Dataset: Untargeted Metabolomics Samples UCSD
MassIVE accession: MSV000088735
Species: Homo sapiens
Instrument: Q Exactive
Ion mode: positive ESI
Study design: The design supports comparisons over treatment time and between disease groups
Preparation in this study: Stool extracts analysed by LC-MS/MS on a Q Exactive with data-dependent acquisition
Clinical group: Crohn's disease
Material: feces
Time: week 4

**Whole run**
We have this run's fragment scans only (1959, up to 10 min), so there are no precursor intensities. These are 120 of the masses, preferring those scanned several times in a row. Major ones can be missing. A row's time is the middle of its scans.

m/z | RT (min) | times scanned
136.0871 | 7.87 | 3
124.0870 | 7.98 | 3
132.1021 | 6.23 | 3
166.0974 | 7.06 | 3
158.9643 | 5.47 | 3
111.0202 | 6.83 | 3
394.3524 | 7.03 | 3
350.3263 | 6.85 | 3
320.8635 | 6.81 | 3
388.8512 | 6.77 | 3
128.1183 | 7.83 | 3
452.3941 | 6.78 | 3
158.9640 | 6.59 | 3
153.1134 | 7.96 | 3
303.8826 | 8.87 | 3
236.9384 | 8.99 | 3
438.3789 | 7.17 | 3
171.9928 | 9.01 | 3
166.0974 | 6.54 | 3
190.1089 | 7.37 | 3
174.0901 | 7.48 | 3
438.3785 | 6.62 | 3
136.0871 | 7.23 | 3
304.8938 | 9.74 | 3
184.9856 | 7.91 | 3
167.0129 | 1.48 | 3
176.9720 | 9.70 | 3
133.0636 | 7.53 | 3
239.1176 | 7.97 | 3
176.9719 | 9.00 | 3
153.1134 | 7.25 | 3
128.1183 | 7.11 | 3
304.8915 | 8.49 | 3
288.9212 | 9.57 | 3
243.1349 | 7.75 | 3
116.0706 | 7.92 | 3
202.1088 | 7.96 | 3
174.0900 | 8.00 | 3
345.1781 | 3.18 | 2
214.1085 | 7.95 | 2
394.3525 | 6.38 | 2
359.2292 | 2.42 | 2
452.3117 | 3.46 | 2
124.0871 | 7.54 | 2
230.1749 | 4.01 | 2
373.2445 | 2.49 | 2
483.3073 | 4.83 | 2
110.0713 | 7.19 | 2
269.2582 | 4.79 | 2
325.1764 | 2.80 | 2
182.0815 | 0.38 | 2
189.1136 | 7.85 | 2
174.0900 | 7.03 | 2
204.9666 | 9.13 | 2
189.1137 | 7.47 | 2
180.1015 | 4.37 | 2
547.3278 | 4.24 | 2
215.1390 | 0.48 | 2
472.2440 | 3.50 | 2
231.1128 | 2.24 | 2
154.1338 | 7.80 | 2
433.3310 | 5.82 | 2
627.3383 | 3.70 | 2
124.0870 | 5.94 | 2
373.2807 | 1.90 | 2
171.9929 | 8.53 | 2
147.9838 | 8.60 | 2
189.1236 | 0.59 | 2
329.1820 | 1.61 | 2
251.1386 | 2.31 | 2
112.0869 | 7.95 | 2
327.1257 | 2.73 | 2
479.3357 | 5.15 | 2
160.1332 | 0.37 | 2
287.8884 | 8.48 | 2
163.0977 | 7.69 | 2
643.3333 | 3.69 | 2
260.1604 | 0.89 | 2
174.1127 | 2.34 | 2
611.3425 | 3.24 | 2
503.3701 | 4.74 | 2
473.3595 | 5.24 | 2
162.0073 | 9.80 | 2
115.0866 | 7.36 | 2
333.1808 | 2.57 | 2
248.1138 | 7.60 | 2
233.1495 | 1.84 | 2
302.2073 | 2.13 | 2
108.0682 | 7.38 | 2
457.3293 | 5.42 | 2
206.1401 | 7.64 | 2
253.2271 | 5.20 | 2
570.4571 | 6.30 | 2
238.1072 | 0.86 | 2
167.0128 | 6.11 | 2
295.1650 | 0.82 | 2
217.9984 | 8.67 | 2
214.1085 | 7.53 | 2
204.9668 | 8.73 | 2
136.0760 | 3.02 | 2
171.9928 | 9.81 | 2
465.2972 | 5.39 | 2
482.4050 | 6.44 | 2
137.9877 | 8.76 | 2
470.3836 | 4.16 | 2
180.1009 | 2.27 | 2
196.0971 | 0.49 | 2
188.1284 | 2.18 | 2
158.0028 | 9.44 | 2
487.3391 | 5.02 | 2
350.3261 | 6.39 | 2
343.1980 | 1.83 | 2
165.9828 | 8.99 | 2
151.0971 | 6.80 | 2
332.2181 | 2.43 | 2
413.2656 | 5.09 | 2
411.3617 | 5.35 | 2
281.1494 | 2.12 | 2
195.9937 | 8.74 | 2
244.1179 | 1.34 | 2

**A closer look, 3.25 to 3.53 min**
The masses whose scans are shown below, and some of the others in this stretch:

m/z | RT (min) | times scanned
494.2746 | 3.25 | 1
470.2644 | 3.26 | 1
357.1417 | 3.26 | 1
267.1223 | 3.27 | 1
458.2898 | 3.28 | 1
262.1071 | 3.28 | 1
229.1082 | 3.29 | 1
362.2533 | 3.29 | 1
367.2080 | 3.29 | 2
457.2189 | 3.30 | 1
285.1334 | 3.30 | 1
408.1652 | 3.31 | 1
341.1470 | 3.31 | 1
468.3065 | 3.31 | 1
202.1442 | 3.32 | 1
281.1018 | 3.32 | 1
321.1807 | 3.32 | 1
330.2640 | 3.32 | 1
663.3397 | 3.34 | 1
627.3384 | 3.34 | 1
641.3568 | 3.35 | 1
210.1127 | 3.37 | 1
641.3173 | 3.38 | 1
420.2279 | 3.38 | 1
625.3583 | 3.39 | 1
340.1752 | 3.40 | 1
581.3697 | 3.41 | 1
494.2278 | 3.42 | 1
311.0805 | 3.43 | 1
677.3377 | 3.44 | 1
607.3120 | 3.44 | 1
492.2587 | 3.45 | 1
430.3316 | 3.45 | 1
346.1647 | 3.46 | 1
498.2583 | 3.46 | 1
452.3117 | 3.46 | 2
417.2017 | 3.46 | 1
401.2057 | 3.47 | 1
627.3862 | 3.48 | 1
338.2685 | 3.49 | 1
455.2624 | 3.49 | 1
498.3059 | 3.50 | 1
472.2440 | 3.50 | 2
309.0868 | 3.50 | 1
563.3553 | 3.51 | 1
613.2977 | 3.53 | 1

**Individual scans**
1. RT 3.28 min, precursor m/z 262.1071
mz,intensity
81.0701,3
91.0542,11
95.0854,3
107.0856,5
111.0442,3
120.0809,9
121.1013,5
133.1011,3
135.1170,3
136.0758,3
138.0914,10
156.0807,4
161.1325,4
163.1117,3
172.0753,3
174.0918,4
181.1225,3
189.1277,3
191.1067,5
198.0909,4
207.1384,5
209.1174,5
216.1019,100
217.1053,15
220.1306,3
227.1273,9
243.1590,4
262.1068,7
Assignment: C14H16NO4+; most likely C14H15NO4 as [M+H]+. No structure assigned. Confidence 0.92.
Peaks:
  262.1068 precursor
  216.1019 C13H14NO2+ (CH2O2 lost)
  191.1067 C12H15O2+ (C2HNO2 lost)
  174.0918 C11H12NO+ (C3H4O3 lost)
  156.0807 C11H10N+
  138.0914 C8H12NO+
  121.1013 C9H13+
  120.0809 C8H10N+
  107.0856 C8H11+
  91.0542 C7H7+

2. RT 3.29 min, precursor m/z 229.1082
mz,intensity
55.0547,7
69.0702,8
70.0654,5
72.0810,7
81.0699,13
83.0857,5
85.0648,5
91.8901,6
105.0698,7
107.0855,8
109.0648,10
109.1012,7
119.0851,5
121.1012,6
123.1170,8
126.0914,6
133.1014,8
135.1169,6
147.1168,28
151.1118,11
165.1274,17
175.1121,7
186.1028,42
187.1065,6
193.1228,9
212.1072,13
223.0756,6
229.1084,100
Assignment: Tentative composition C12H13N4O+. This scan alone may not settle the call.

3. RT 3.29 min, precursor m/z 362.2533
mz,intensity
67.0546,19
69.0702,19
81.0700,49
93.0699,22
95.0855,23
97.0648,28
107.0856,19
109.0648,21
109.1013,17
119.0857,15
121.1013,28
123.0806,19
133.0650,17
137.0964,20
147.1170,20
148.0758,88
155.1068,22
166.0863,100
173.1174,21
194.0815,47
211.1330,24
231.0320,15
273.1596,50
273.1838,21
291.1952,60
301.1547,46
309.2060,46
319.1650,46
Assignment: Composition C18H36NO6+; not identified further. Confidence 0.99.
Peaks:
  309.2060 C18H29O4+ (2 H2O + NH3 lost)
  291.1952 C18H27O3+
  194.0815 C10H12NO3+
  173.1174 C9H17O3+
  166.0863 C9H12NO2+
  155.1068 C9H15O2+
  147.1170 C11H15+
  137.0964 C9H13O+
  133.0650 C9H9O+
  123.0806 C8H11O+
  121.1013 C9H13+
  119.0857 C9H11+
  109.1013 C8H13+
  109.0648 C7H9O+
  107.0856 C8H11+
  97.0648 C6H9O+
  95.0855 C7H11+
  93.0699 C7H9+
  81.0700 C6H9+
  69.0702 C5H9+
  67.0546 C5H7+

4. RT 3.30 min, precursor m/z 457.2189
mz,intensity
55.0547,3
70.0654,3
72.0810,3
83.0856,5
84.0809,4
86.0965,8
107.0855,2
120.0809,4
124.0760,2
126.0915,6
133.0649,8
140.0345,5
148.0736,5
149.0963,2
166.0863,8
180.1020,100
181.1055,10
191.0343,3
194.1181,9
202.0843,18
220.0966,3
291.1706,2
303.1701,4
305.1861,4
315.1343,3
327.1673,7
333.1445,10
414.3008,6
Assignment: Fragments with one fitting formula: 140.0345 C6H6NO3+, 126.0915 C7H12NO+, 86.0965 C5H12N+, 83.0856 C6H11+.

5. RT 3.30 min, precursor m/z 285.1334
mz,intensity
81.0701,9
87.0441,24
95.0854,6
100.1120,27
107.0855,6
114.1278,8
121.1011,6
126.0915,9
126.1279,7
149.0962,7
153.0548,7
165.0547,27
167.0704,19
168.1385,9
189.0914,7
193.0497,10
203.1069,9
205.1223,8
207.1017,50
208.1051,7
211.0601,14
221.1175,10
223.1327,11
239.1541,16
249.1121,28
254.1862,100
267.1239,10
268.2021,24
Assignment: C14H21O6+; most likely C14H20O6 as [M+H]+. No structure assigned. Confidence 0.95.
Peaks:
  249.1121 C14H17O4+ (2 H2O lost)
  223.1327 C13H19O3+ (CH2O3 lost)
  221.1175 C13H17O3+ (CH2O2 + H2O lost)
  211.0601 C10H11O5+ (C4H10O lost)
  207.1017 C12H15O3+ (C2H6O3 lost)
  205.1223 C13H17O2+ (CH4O4 lost)
  203.1069 C13H15O2+
  189.0914 C12H13O2+
  167.0704 C9H11O3+
  165.0547 C9H9O3+
  153.0548 C8H9O3+
  149.0962 C10H13O+
  121.1011 C9H13+
  107.0855 C8H11+
  95.0854 C7H11+
  87.0441 C4H7O2+
  81.0701 C6H9+
Candidates for C14H20O6 [M+H]+, with the chance of each:
  Cc1c(CCCC(C)O)oc(CCC(=O)O)c1C(=O)O: 0.29
  CCC(O)CCc1oc(CCC(=O)O)c(C(=O)O)c1C (in silico): 0.03
  none of these: 0.68

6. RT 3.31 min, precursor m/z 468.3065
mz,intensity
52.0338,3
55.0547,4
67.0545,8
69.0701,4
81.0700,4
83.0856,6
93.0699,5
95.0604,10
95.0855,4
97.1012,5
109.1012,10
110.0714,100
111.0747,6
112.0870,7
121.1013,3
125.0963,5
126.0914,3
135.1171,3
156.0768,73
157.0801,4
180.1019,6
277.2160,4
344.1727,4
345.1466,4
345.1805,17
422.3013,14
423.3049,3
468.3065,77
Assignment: C24H42N3O6+; most likely C24H41N3O6 as [M+H]+. No structure assigned. Confidence 0.94.
Peaks:
  468.3065 precursor
  422.3013 C23H40N3O4+ (CH2O2 lost)
  180.1019 C10H14NO2+
  156.0768 C6H10N3O2+
  125.0963 C8H13O+
  112.0870 C5H10N3+
  110.0714 C5H8N3+
  109.1012 C8H13+
  97.1012 C7H13+
  95.0855 C7H11+
  95.0604 C5H7N2+
  93.0699 C7H9+
  83.0856 C6H11+
  81.0700 C6H9+
  69.0701 C5H9+
  67.0545 C5H7+

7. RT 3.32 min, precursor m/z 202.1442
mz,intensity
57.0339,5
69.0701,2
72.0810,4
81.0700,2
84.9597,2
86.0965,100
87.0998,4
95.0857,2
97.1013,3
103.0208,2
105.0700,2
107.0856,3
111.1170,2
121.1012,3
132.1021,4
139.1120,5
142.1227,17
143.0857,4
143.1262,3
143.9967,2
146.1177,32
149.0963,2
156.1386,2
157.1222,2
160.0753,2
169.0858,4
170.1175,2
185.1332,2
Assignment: C10H20NO3+; most likely C10H19NO3 as [M+H]+. No structure assigned. Confidence 0.94. Class: Carboxylic acids and derivatives.
Peaks:
  146.1177 C7H16NO2+ (C3H4O lost)
  142.1227 C8H16NO+ (C2H4O2 lost)
  139.1120 C9H15O+ (CH5NO2 lost)
  132.1021 C6H14NO2+ (C4H6O lost)
  86.0965 C5H12N+
  57.0339 C3H5O+

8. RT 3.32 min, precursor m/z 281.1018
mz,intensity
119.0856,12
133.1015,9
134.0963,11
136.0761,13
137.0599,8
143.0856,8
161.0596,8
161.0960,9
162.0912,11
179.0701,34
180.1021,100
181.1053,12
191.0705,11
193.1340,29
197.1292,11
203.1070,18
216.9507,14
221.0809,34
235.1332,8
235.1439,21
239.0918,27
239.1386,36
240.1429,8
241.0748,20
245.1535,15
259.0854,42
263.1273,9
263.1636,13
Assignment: Mass differences fit C2H2O to 239.0918, C2H4O2 to 221.0809. Fragments with one fitting formula: 143.0856 C11H11+, 137.0599 C8H9O2+, 136.0761 C8H10NO+, 134.0963 C9H12N+, 133.1015 C10H13+, 119.0856 C9H11+.

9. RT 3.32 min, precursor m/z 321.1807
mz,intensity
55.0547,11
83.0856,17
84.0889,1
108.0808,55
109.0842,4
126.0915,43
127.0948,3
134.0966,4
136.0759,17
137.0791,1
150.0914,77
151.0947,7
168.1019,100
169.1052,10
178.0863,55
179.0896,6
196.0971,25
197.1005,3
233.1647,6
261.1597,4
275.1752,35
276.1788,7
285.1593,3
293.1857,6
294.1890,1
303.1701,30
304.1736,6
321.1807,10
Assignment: C17H25N2O4+; most likely C17H24N2O4 as [M+H]+. No structure assigned. Confidence 0.92.
Peaks:
  321.1807 precursor
  303.1701 C17H23N2O3+ (H2O lost)
  293.1857 C16H25N2O3+ (CO lost)
  275.1752 C16H23N2O2+ (CH2O2 lost)
  261.1597 C15H21N2O2+ (C2H4O2 lost)
  233.1647 C14H21N2O+ (C3H4O3 lost)
  196.0971 C10H14NO3+
  178.0863 C10H12NO2+
  168.1019 C9H14NO2+
  150.0914 C9H12NO+
  136.0759 C8H10NO+
  126.0915 C7H12NO+
  108.0808 C7H10N+
  83.0856 C6H11+
  55.0547 C4H7+

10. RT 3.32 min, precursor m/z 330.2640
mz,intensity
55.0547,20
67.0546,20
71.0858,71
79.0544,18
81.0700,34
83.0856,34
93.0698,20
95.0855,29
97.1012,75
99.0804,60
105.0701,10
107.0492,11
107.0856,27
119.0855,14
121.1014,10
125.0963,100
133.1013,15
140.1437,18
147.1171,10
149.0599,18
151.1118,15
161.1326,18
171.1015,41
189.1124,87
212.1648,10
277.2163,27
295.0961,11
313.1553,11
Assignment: C18H36NO4+; most likely C18H32O4 as [M+NH4]+. No structure assigned. Confidence 0.96. Class: Fatty Acyls.
Peaks:
  277.2163 C18H29O2+ (2 H2O + NH3 lost)
  212.1648 C12H22NO2+
  189.1124 C9H17O4+
  171.1015 C9H15O3+
  161.1326 C12H17+
  151.1118 C10H15O+
  149.0599 C9H9O2+
  147.1171 C11H15+
  133.1013 C10H13+
  125.0963 C8H13O+
  121.1014 C9H13+
  119.0855 C9H11+
  107.0856 C8H11+
  107.0492 C7H7O+
  105.0701 C8H9+
  99.0804 C6H11O+
  97.1012 C7H13+
  95.0855 C7H11+
  93.0698 C7H9+
  83.0856 C6H11+
  81.0700 C6H9+
  79.0544 C6H7+
  71.0858 C5H11+
  67.0546 C5H7+
  55.0547 C4H7+

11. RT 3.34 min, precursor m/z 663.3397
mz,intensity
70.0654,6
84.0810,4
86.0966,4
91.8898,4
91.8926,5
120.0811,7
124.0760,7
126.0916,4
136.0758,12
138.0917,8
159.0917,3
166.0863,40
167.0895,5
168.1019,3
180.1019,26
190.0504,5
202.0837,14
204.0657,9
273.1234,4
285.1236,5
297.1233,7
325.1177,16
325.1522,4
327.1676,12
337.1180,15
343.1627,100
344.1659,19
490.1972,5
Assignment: Fragments with one fitting formula: 138.0917 C8H12NO+, 136.0758 C8H10NO+, 124.0760 C7H10NO+, 120.0811 C8H10N+, 70.0654 C4H8N+.

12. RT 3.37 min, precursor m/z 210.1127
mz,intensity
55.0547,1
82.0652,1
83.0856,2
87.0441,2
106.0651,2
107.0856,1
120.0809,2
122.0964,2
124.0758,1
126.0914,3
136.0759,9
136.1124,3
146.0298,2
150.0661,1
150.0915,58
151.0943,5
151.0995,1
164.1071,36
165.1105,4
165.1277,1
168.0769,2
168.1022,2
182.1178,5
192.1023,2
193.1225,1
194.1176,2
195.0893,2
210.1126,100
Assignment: C11H16NO3+; most likely C11H15NO3 as [M+H]+. No structure assigned. Confidence 0.86.
Peaks:
  210.1126 precursor
  192.1023 C11H14NO2+ (H2O lost)
  182.1178 C10H16NO2+ (CO lost)
  164.1071 C10H14NO+ (CH2O2 lost)
  150.0915 C9H12NO+ (C2H4O2 lost)
  136.1124 C9H14N+ (C2H2O3 lost)
  136.0759 C8H10NO+ (C3H6O2 lost)
  126.0914 C7H12NO+ (C4H4O2 lost)
  83.0856 C6H11+

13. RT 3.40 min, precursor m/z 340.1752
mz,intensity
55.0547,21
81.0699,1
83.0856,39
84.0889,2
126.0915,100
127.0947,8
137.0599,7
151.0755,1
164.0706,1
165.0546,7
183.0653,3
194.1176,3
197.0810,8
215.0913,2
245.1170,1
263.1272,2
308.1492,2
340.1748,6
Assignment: Tentative composition C17H26NO6+. Confidence 0.86.
Peaks:
  340.1748 precursor
  197.0810 C10H13O4+
  165.0546 C9H9O3+
  137.0599 C8H9O2+
  126.0915 C7H12NO+
  83.0856 C6H11+
  55.0547 C4H7+

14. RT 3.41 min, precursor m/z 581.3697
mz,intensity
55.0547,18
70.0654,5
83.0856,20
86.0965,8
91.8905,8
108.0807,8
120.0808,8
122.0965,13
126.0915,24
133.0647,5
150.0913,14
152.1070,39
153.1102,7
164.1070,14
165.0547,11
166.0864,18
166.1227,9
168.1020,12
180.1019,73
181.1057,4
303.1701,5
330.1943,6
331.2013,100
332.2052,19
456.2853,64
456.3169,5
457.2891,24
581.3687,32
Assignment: Tentative composition C33H49N4O5+. Confidence 0.51.
Peaks:
  581.3687 precursor
  456.2853 C26H38N3O4+
  331.2013 C19H27N2O3+
  303.1701 C17H23N2O3+
  180.1019 C10H14NO2+
  168.1020 C9H14NO2+
  166.1227 C10H16NO+
  166.0864 C9H12NO2+
  165.0547 C9H9O3+
  164.1070 C10H14NO+
  152.1070 C9H14NO+
  150.0913 C9H12NO+
  133.0647 C9H9O+
  126.0915 C7H12NO+
  122.0965 C8H12N+
  120.0808 C8H10N+
  108.0807 C7H10N+
  86.0965 C5H12N+
  83.0856 C6H11+
  70.0654 C4H8N+
  55.0547 C4H7+

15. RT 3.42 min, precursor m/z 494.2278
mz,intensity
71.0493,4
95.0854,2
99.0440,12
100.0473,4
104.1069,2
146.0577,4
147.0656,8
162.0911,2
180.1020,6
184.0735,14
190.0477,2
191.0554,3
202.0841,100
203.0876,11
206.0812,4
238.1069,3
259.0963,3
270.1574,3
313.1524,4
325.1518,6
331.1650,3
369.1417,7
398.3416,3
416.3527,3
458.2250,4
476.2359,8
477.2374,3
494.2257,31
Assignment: Fragments with one fitting formula: 147.0656 C6H11O4+, 99.0440 C5H7O2+.

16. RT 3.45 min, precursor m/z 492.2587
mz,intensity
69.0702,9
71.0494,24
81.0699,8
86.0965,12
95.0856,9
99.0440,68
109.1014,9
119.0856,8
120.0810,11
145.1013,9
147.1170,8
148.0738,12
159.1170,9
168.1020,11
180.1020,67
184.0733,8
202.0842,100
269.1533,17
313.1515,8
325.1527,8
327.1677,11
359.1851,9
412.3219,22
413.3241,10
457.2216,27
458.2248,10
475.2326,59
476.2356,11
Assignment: Tentative composition C26H38NO8+. Confidence 0.76.
Peaks:
  475.2326 C26H35O8+ (NH3 lost)
  457.2216 C26H33O7+ (H2O + NH3 lost)
  359.1851 C21H27O5+
  327.1677 C16H25NO6+•
  269.1533 C18H21O2+
  180.1020 C10H14NO2+
  168.1020 C9H14NO2+
  159.1170 C12H15+
  147.1170 C11H15+
  145.1013 C11H13+
  119.0856 C9H11+
  109.1014 C8H13+
  99.0440 C5H7O2+
  95.0856 C7H11+
  81.0699 C6H9+
  71.0494 C4H7O+
  69.0702 C5H9+

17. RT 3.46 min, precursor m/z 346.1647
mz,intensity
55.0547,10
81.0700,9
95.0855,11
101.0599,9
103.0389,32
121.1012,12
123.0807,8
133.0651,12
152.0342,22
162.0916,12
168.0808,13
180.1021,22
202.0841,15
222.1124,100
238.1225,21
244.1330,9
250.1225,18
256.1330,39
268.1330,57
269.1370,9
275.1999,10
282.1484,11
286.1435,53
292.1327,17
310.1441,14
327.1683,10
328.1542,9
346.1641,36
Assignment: C19H24NO5+; most likely C19H23NO5 as [M+H]+. No structure assigned. Confidence 0.87.
Peaks:
  346.1641 precursor
  328.1542 C19H22NO4+ (H2O lost)
  310.1441 C19H20NO3+ (2 H2O lost)
  292.1327 C19H18NO2+ (3 H2O lost)
  286.1435 C17H20NO3+ (C2H4O2 lost)
  282.1484 C18H20NO2+ (CH2O2 + H2O lost)
  268.1330 C17H18NO2+ (C2H6O3 lost)
  256.1330 C16H18NO2+ (C3H6O3 lost)
  250.1225 C17H16NO+
  244.1330 C15H18NO2+
  238.1225 C16H16NO+
  222.1124 C12H16NO3+
  180.1021 C10H14NO2+
  168.0808 C12H10N+
  162.0916 C10H12NO+
  152.0342 C7H6NO3+
  133.0651 C9H9O+
  123.0807 C8H11O+
  121.1012 C9H13+
  103.0389 C4H7O3+
  101.0599 C5H9O2+
  95.0855 C7H11+
  81.0700 C6H9+
  55.0547 C4H7+

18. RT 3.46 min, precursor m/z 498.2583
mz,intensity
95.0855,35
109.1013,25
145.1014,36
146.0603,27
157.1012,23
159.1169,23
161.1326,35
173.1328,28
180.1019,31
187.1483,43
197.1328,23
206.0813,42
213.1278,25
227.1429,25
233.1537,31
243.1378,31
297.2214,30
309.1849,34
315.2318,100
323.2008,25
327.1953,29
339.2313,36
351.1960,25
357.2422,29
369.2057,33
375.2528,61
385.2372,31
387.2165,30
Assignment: Fragments with one fitting formula: 173.1328 C13H17+, 161.1326 C12H17+, 159.1169 C12H15+, 157.1012 C12H13+, 145.1014 C11H13+, 109.1013 C8H13+, 95.0855 C7H11+.

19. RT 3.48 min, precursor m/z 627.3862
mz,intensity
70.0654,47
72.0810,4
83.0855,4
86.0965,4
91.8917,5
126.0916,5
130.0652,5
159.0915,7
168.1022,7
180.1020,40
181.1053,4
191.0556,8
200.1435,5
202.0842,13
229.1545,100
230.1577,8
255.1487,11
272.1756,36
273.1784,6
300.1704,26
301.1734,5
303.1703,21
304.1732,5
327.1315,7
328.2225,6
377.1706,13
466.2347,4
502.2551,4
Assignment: C33H51N6O6+; most likely C33H50N6O6 as [M+H]+. No structure assigned. Confidence 0.95. Class: Polypeptides.
Peaks:
  377.1706 C19H25N2O6+
  328.2225 C16H30N3O4+
  303.1703 C17H23N2O3+
  300.1704 C17H22N3O2+
  272.1756 C16H22N3O+
  255.1487 C16H19N2O+
  229.1545 C11H21N2O3+
  200.1435 C14H18N+
  180.1020 C10H14NO2+
  168.1022 C9H14NO2+
  159.0915 C10H11N2+
  130.0652 C9H8N+
  126.0916 C7H12NO+
  72.0810 C4H10N+
  70.0654 C4H8N+

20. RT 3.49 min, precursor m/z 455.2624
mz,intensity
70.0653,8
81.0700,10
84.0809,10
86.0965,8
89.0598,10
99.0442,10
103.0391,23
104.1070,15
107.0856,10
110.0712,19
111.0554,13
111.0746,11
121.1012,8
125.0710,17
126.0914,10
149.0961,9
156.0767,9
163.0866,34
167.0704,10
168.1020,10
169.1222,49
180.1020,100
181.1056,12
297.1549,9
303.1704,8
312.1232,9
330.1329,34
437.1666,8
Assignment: Fragments with one fitting formula: 169.1222 C10H17O2+, 156.0767 C6H10N3O2+, 149.0961 C10H13O+, 126.0914 C7H12NO+, 125.0710 C6H9N2O+, 121.1012 C9H13+, 111.0554 C5H7N2O+, 110.0712 C5H8N3+, 107.0856 C8H11+, 104.1070 C5H14NO+, 103.0391 C4H7O3+, 99.0442 C5H7O2+, 89.0598 C4H9O2+, 86.0965 C5H12N+, 84.0809 C5H10N+, 81.0700 C6H9+, 70.0653 C4H8N+. Commonly read as 110.0712 (histidine immonium), though other structures fit.

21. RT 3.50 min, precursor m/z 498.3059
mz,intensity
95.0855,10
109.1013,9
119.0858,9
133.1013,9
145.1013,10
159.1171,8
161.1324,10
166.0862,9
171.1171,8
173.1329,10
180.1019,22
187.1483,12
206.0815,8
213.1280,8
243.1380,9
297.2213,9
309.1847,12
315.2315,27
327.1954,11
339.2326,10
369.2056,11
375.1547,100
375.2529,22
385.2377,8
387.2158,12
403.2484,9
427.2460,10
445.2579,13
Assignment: Composition C26H44NO8+; not identified further. Confidence 0.94.
Peaks:
  445.2579 C26H37O6+ (2 H2O + NH3 lost)
  403.2484 C24H35O5+
  387.2158 C23H31O5+
  385.2377 C24H33O4+
  375.2529 C23H35O4+
  369.2056 C23H29O4+
  339.2326 C23H31O2+
  315.2315 C21H31O2+
  243.1380 C16H19O2+
  213.1280 C15H17O+
  206.0815 C11H12NO3+
  187.1483 C14H19+
  180.1019 C10H14NO2+
  173.1329 C13H17+
  171.1171 C13H15+
  166.0862 C9H12NO2+
  161.1324 C12H17+
  159.1171 C12H15+
  145.1013 C11H13+
  133.1013 C10H13+
  119.0858 C9H11+
  109.1013 C8H13+
  95.0855 C7H11+

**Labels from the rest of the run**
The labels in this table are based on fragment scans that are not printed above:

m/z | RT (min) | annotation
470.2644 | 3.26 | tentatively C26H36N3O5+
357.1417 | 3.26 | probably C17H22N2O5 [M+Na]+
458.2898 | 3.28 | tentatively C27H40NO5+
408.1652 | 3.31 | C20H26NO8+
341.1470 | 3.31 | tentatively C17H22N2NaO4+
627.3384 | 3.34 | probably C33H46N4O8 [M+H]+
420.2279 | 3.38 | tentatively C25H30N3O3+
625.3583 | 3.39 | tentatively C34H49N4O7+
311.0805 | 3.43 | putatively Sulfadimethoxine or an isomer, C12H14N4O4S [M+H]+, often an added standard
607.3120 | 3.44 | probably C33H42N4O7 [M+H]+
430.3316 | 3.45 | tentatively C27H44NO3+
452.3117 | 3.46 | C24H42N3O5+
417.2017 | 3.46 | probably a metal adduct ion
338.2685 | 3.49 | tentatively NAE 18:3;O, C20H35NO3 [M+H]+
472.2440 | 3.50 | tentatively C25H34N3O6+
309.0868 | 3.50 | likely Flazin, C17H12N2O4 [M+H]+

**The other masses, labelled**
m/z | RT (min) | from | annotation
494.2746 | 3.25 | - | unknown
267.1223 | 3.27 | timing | probably [M+H-H2O]+ of the molecule that gives 285.1334 (C14H20O6)
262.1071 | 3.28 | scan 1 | probably C14H15NO4 [M+H]+
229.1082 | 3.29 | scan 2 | tentatively C12H13N4O+
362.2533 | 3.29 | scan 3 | C18H36NO6+
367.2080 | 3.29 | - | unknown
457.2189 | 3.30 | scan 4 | unknown
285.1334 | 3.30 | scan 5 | probably C14H20O6 [M+H]+
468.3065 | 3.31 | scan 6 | probably C24H41N3O6 [M+H]+
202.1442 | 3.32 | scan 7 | probably C10H19NO3 [M+H]+
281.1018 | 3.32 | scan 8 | unknown
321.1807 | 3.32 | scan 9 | probably C17H24N2O4 [M+H]+
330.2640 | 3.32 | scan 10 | probably C18H32O4 [M+NH4]+
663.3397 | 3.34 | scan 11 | unknown
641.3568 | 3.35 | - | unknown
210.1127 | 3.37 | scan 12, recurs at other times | probably C11H15NO3 [M+H]+ (perhaps background, or a peak's tail)
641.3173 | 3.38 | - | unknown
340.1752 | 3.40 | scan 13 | tentatively C17H26NO6+
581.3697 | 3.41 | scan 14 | tentatively C33H49N4O5+
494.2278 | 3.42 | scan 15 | unknown
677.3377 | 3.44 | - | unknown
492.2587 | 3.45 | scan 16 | tentatively C26H38NO8+
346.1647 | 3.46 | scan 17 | probably C19H23NO5 [M+H]+
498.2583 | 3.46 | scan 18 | unknown
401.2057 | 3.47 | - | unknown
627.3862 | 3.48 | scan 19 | probably C33H50N6O6 [M+H]+
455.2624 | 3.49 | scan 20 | unknown
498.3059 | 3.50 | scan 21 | C26H44NO8+
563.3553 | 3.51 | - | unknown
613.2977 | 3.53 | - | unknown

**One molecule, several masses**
- At 3.30 min, 2 masses probably come from one molecule, C14H20O6: 285.1334 [M+H]+ and 267.1223 [M+H-H2O]+.